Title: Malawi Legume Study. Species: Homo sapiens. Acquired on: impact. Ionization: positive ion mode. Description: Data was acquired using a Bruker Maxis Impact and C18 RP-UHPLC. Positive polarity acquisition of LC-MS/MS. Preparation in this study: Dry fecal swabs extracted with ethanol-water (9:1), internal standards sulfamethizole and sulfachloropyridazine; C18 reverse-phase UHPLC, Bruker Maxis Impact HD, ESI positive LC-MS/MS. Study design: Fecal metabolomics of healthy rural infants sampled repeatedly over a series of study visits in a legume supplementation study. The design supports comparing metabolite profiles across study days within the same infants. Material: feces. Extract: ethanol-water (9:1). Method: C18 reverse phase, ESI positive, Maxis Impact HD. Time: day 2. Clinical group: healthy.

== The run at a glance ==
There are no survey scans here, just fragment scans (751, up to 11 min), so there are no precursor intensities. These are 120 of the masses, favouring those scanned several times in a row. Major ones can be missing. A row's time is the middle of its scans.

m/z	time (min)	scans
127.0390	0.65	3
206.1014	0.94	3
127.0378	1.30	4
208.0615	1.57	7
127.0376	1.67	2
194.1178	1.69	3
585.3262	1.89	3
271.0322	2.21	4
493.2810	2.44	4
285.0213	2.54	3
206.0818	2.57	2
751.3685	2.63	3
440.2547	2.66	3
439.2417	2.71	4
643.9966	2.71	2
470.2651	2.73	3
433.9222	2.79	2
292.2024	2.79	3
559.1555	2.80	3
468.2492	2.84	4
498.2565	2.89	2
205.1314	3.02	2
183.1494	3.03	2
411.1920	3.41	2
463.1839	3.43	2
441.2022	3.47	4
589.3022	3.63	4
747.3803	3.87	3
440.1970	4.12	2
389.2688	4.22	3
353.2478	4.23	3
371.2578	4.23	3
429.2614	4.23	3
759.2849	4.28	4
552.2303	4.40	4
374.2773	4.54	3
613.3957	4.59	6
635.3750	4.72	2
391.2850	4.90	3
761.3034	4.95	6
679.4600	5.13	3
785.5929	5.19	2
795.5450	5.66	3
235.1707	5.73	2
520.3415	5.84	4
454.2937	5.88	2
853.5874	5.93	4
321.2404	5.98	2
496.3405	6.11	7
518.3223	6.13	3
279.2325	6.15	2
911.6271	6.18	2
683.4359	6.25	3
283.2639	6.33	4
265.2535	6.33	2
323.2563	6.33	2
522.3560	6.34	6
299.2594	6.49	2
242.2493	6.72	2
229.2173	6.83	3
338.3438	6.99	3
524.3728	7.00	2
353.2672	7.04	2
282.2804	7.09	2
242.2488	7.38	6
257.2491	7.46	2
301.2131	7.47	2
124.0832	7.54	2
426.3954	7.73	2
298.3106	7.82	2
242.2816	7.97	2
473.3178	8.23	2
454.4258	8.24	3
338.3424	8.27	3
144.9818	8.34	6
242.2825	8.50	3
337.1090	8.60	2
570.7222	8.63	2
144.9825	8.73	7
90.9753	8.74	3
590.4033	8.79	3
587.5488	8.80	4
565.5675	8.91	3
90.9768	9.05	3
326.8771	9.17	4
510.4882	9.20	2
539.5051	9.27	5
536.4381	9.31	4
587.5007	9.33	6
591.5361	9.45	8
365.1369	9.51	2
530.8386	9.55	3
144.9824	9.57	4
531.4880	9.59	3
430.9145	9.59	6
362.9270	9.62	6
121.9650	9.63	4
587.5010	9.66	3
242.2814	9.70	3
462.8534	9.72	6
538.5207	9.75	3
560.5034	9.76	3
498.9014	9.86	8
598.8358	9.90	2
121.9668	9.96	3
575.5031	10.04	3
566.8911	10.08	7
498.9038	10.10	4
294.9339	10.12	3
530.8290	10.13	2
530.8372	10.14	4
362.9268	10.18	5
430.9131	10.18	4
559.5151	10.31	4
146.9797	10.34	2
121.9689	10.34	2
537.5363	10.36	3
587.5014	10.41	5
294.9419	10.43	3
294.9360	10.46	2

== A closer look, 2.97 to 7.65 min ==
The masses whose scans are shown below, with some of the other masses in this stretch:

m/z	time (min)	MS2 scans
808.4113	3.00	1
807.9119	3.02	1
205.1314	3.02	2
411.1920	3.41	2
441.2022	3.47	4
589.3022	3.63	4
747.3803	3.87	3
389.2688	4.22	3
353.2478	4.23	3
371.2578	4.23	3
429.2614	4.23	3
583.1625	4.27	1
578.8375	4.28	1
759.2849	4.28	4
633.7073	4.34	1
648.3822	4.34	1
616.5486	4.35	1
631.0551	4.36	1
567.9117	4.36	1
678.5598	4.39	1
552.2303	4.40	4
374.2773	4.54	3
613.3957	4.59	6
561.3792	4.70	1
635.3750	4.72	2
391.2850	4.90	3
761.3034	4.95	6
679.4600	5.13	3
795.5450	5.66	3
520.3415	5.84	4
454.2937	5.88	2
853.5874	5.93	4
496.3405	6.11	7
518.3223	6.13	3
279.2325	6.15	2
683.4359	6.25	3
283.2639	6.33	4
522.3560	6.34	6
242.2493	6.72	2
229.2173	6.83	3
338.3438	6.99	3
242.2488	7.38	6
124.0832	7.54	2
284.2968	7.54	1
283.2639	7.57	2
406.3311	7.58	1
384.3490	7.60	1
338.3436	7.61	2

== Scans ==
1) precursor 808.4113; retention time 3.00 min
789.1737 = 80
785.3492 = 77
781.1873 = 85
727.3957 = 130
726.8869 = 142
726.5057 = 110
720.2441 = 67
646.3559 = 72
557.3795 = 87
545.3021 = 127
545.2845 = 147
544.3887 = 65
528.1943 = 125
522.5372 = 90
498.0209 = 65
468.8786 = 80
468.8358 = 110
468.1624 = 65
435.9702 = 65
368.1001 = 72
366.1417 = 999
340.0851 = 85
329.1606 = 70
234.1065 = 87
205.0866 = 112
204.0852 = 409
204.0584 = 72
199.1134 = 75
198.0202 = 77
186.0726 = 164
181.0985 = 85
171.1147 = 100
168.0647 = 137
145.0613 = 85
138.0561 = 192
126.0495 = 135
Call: Tentative composition C41H62NO15+.
Assigned peaks:
- 138.0561 = C7H8NO2+
- 168.0647 = C8H10NO3+
- 199.1134 = C14H15O+
- 204.0852 = C8H14NO5+
- 329.1606 = C16H25O7+
- 340.0851 = C11H18NO11+
- 366.1417 = C14H24NO10+
- 368.1001 = C16H18NO9+
- 528.1943 = C20H34NO15+
- 544.3887 = C29H54NO8+
- 557.3795 = C34H53O6+
- 727.3957 = C37H59O14+ (loss of C4H3NO)

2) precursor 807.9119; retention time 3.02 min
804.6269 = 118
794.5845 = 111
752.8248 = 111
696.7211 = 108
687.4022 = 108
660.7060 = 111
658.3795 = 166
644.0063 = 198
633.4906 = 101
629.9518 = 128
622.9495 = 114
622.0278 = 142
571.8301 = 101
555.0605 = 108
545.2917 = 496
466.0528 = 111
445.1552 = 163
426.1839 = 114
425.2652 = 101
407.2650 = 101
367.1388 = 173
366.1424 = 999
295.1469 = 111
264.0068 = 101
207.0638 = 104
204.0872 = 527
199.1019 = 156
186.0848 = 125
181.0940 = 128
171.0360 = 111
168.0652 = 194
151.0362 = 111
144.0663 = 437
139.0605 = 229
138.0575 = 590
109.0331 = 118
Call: Fragments with one fitting formula: 144.0663 C6H10NO3+.

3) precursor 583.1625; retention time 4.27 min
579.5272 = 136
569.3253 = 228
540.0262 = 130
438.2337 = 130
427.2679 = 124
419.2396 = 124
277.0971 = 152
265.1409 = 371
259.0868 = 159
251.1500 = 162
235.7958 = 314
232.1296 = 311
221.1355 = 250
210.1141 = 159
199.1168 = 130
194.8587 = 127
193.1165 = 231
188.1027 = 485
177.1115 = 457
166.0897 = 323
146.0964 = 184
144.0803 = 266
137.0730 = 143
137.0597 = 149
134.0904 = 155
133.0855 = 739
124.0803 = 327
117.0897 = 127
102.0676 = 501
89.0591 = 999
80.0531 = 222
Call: Fragments with one fitting formula: 146.0964 C10H12N+, 89.0591 C4H9O2+. Often a marker: 89.0591 (polyethylene glycol unit); isomers are possible.

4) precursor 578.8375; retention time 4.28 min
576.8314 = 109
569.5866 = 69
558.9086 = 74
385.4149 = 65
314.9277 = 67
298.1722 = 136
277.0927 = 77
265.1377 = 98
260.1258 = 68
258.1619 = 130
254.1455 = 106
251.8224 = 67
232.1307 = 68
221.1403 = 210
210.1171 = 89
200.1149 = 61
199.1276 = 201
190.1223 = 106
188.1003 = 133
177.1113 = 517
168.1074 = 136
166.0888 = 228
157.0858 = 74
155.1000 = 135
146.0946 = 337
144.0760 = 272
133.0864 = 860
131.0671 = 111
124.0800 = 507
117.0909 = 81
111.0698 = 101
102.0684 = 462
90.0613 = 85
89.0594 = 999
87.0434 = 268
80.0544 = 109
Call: Fragments with one fitting formula: 144.0760 C5H10N3O2+, 89.0594 C4H9O2+, 87.0434 C4H7O2+. Often a marker: 89.0594 (polyethylene glycol unit); isomers are possible.

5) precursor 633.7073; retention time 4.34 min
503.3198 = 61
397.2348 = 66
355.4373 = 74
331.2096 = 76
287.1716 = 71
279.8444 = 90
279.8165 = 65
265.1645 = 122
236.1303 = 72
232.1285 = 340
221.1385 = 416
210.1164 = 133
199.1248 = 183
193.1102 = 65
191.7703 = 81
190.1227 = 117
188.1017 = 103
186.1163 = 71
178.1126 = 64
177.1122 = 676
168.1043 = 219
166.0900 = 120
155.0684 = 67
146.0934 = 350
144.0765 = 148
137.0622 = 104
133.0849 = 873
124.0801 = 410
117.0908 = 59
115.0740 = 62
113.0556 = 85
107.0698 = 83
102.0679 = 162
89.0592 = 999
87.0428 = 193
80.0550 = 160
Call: Fragments with one fitting formula: 107.0698 C4H11O3+, 89.0592 C4H9O2+, 87.0428 C4H7O2+. Often a marker: 89.0592 (polyethylene glycol unit); isomers are possible.

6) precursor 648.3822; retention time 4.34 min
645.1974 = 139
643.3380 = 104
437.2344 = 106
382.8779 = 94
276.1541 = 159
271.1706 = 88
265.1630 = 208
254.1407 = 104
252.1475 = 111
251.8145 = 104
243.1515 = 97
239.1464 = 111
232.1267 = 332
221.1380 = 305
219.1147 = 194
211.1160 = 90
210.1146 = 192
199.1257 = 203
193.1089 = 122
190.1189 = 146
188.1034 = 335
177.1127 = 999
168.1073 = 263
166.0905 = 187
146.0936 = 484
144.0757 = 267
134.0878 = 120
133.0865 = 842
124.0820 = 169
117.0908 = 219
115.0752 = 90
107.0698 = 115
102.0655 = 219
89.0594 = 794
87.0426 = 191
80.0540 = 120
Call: Fragments with one fitting formula: 144.0757 C5H10N3O2+, 107.0698 C4H11O3+, 102.0655 C3H8N3O+, 89.0594 C4H9O2+. Often a marker: 89.0594 (polyethylene glycol unit); isomers are possible.

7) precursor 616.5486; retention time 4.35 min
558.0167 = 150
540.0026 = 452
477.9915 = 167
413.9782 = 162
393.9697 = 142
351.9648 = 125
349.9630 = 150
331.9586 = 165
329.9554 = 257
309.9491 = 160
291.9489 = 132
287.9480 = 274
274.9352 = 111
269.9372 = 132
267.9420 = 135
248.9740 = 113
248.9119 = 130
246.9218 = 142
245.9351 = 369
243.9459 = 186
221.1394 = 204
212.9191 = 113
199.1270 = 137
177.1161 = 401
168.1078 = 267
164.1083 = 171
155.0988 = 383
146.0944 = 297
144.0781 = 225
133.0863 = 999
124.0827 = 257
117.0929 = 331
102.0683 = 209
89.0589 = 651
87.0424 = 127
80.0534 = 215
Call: Fragments with one fitting formula: 164.1083 C10H14NO+, 89.0589 C4H9O2+. Often a marker: 89.0589 (polyethylene glycol unit); isomers are possible.

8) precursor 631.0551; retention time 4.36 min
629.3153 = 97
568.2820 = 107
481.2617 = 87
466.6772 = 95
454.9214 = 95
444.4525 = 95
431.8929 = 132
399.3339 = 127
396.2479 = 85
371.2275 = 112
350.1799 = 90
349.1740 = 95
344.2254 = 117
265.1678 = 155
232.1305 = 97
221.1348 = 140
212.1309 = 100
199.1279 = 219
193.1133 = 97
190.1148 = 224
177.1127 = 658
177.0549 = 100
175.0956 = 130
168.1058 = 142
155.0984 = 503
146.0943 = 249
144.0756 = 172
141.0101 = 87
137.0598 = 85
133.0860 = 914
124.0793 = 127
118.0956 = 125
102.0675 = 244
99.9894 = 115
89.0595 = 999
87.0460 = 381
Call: Fragments with one fitting formula: 144.0756 C5H10N3O2+, 89.0595 C4H9O2+. Often a marker: 89.0595 (polyethylene glycol unit); isomers are possible.

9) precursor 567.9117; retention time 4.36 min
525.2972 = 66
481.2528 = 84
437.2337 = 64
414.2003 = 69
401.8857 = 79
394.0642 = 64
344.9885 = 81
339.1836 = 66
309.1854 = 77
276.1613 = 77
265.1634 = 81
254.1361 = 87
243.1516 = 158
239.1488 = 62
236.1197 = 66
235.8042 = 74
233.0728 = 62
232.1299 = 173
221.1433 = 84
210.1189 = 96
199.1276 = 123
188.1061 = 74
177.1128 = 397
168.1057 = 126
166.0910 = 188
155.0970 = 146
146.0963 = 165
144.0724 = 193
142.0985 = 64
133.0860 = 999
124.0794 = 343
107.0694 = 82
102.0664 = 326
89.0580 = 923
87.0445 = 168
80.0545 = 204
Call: Fragments with one fitting formula: 146.0963 C10H12N+, 107.0694 C4H11O3+, 87.0445 C4H7O2+.

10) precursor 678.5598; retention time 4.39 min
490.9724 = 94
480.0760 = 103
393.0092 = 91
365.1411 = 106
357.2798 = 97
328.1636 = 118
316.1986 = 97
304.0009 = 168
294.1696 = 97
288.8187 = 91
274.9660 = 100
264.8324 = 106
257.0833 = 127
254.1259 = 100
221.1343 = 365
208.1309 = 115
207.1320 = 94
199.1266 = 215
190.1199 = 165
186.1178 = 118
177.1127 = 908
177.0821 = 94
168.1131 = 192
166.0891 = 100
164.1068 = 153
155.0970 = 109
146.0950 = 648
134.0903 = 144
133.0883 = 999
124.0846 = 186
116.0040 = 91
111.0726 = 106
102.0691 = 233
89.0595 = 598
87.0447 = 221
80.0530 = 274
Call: Fragments with one fitting formula: 89.0595 C4H9O2+, 87.0447 C4H7O2+. Often a marker: 89.0595 (polyethylene glycol unit); isomers are possible.

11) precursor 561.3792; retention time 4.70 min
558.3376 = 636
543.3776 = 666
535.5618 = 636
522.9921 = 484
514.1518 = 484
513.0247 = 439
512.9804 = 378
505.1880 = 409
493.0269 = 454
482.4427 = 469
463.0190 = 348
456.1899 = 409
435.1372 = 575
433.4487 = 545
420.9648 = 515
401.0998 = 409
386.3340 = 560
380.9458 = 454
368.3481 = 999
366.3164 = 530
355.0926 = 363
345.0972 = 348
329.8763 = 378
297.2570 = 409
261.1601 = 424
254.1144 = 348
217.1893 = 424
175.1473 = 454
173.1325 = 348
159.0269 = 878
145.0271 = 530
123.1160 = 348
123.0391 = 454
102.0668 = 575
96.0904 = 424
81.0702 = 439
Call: Tentative composition C33H53O7+.

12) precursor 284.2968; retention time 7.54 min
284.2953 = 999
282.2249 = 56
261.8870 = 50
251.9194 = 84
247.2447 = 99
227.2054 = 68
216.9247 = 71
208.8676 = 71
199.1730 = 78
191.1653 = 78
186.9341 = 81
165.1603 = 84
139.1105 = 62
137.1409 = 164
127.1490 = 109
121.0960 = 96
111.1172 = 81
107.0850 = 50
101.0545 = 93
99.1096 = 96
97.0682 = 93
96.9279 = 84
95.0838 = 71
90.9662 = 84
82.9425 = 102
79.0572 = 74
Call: Tentative composition C18H38NO+. A better scan would help confirm this.

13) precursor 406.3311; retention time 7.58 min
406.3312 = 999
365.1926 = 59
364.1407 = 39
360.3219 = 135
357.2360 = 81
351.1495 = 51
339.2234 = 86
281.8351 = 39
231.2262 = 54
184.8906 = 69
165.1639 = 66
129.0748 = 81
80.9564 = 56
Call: Ion formula C25H44NO3+; adduct and structure open. A better scan would help confirm this.

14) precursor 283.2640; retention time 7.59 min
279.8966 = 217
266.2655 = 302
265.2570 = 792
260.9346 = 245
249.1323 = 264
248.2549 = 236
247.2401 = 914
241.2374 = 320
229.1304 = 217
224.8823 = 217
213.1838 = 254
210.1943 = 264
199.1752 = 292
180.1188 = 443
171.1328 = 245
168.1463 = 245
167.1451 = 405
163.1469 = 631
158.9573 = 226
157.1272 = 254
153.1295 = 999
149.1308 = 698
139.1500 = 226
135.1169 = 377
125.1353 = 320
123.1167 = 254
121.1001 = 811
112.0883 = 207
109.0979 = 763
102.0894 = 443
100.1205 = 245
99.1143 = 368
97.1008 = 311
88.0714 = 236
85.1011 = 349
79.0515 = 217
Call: Ion formula C18H35O2+; adduct and structure open. Some main peaks are unassigned, so the spectrum may be mixed.

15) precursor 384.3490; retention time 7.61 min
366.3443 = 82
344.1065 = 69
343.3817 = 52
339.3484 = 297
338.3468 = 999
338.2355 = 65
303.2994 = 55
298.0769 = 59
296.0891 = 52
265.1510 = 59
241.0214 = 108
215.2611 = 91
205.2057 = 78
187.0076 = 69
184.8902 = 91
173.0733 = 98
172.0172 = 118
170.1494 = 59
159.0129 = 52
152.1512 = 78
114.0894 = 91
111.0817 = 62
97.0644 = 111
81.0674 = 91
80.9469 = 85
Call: Tentative composition C23H46NO3+.

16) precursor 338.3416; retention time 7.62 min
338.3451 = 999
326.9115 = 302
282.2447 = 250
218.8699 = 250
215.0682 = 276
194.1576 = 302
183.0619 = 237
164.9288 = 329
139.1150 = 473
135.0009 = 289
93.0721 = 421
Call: Tentative composition C22H44NO+. A better scan would help confirm this.

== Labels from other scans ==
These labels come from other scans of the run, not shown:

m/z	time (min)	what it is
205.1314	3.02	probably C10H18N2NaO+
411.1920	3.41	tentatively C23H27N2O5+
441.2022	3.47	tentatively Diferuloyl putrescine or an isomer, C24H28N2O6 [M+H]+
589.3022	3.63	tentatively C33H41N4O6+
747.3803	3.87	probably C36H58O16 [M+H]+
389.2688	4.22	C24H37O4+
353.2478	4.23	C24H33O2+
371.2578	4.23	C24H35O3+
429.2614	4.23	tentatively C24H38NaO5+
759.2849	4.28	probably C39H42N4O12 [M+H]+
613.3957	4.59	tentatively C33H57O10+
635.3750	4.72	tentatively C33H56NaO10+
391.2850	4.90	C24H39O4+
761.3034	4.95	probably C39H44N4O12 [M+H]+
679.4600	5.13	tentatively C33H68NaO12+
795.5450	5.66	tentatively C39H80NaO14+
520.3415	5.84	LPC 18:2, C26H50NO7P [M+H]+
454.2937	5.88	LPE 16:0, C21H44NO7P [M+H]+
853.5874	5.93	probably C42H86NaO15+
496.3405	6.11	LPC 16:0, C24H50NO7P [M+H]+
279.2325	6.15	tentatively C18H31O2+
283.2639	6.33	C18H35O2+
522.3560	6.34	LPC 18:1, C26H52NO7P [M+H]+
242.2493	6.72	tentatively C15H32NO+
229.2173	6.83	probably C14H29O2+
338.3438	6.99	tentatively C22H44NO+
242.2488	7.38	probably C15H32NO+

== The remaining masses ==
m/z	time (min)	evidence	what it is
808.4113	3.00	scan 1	tentatively C41H62NO15+
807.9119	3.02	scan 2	not assigned
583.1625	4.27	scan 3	not assigned
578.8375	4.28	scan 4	not assigned
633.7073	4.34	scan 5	not assigned
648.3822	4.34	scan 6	not assigned
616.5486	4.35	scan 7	not assigned
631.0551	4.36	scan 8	not assigned
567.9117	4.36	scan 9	not assigned
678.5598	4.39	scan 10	not assigned
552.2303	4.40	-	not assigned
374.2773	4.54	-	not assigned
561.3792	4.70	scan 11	tentatively C33H53O7+
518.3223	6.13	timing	probably [M+Na]+ of the molecule that gives 496.3405 (LPC 16:0)
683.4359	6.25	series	probably a PEG-type polymer or detergent, one of a series with steps of C2H4O
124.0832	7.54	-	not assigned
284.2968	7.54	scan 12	tentatively C18H38NO+
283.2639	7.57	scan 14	probably C18H35O2+ (the spectrum may be mixed)
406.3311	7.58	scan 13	probably C25H44NO3+
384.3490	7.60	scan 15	tentatively C23H46NO3+
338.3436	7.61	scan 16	tentatively C22H44NO+

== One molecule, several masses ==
- At 6.11 min, 2 masses probably come from one molecule, LPC 16:0 (C24H50NO7P): 496.3405 [M+H]+ and 518.3223 [M+Na]+.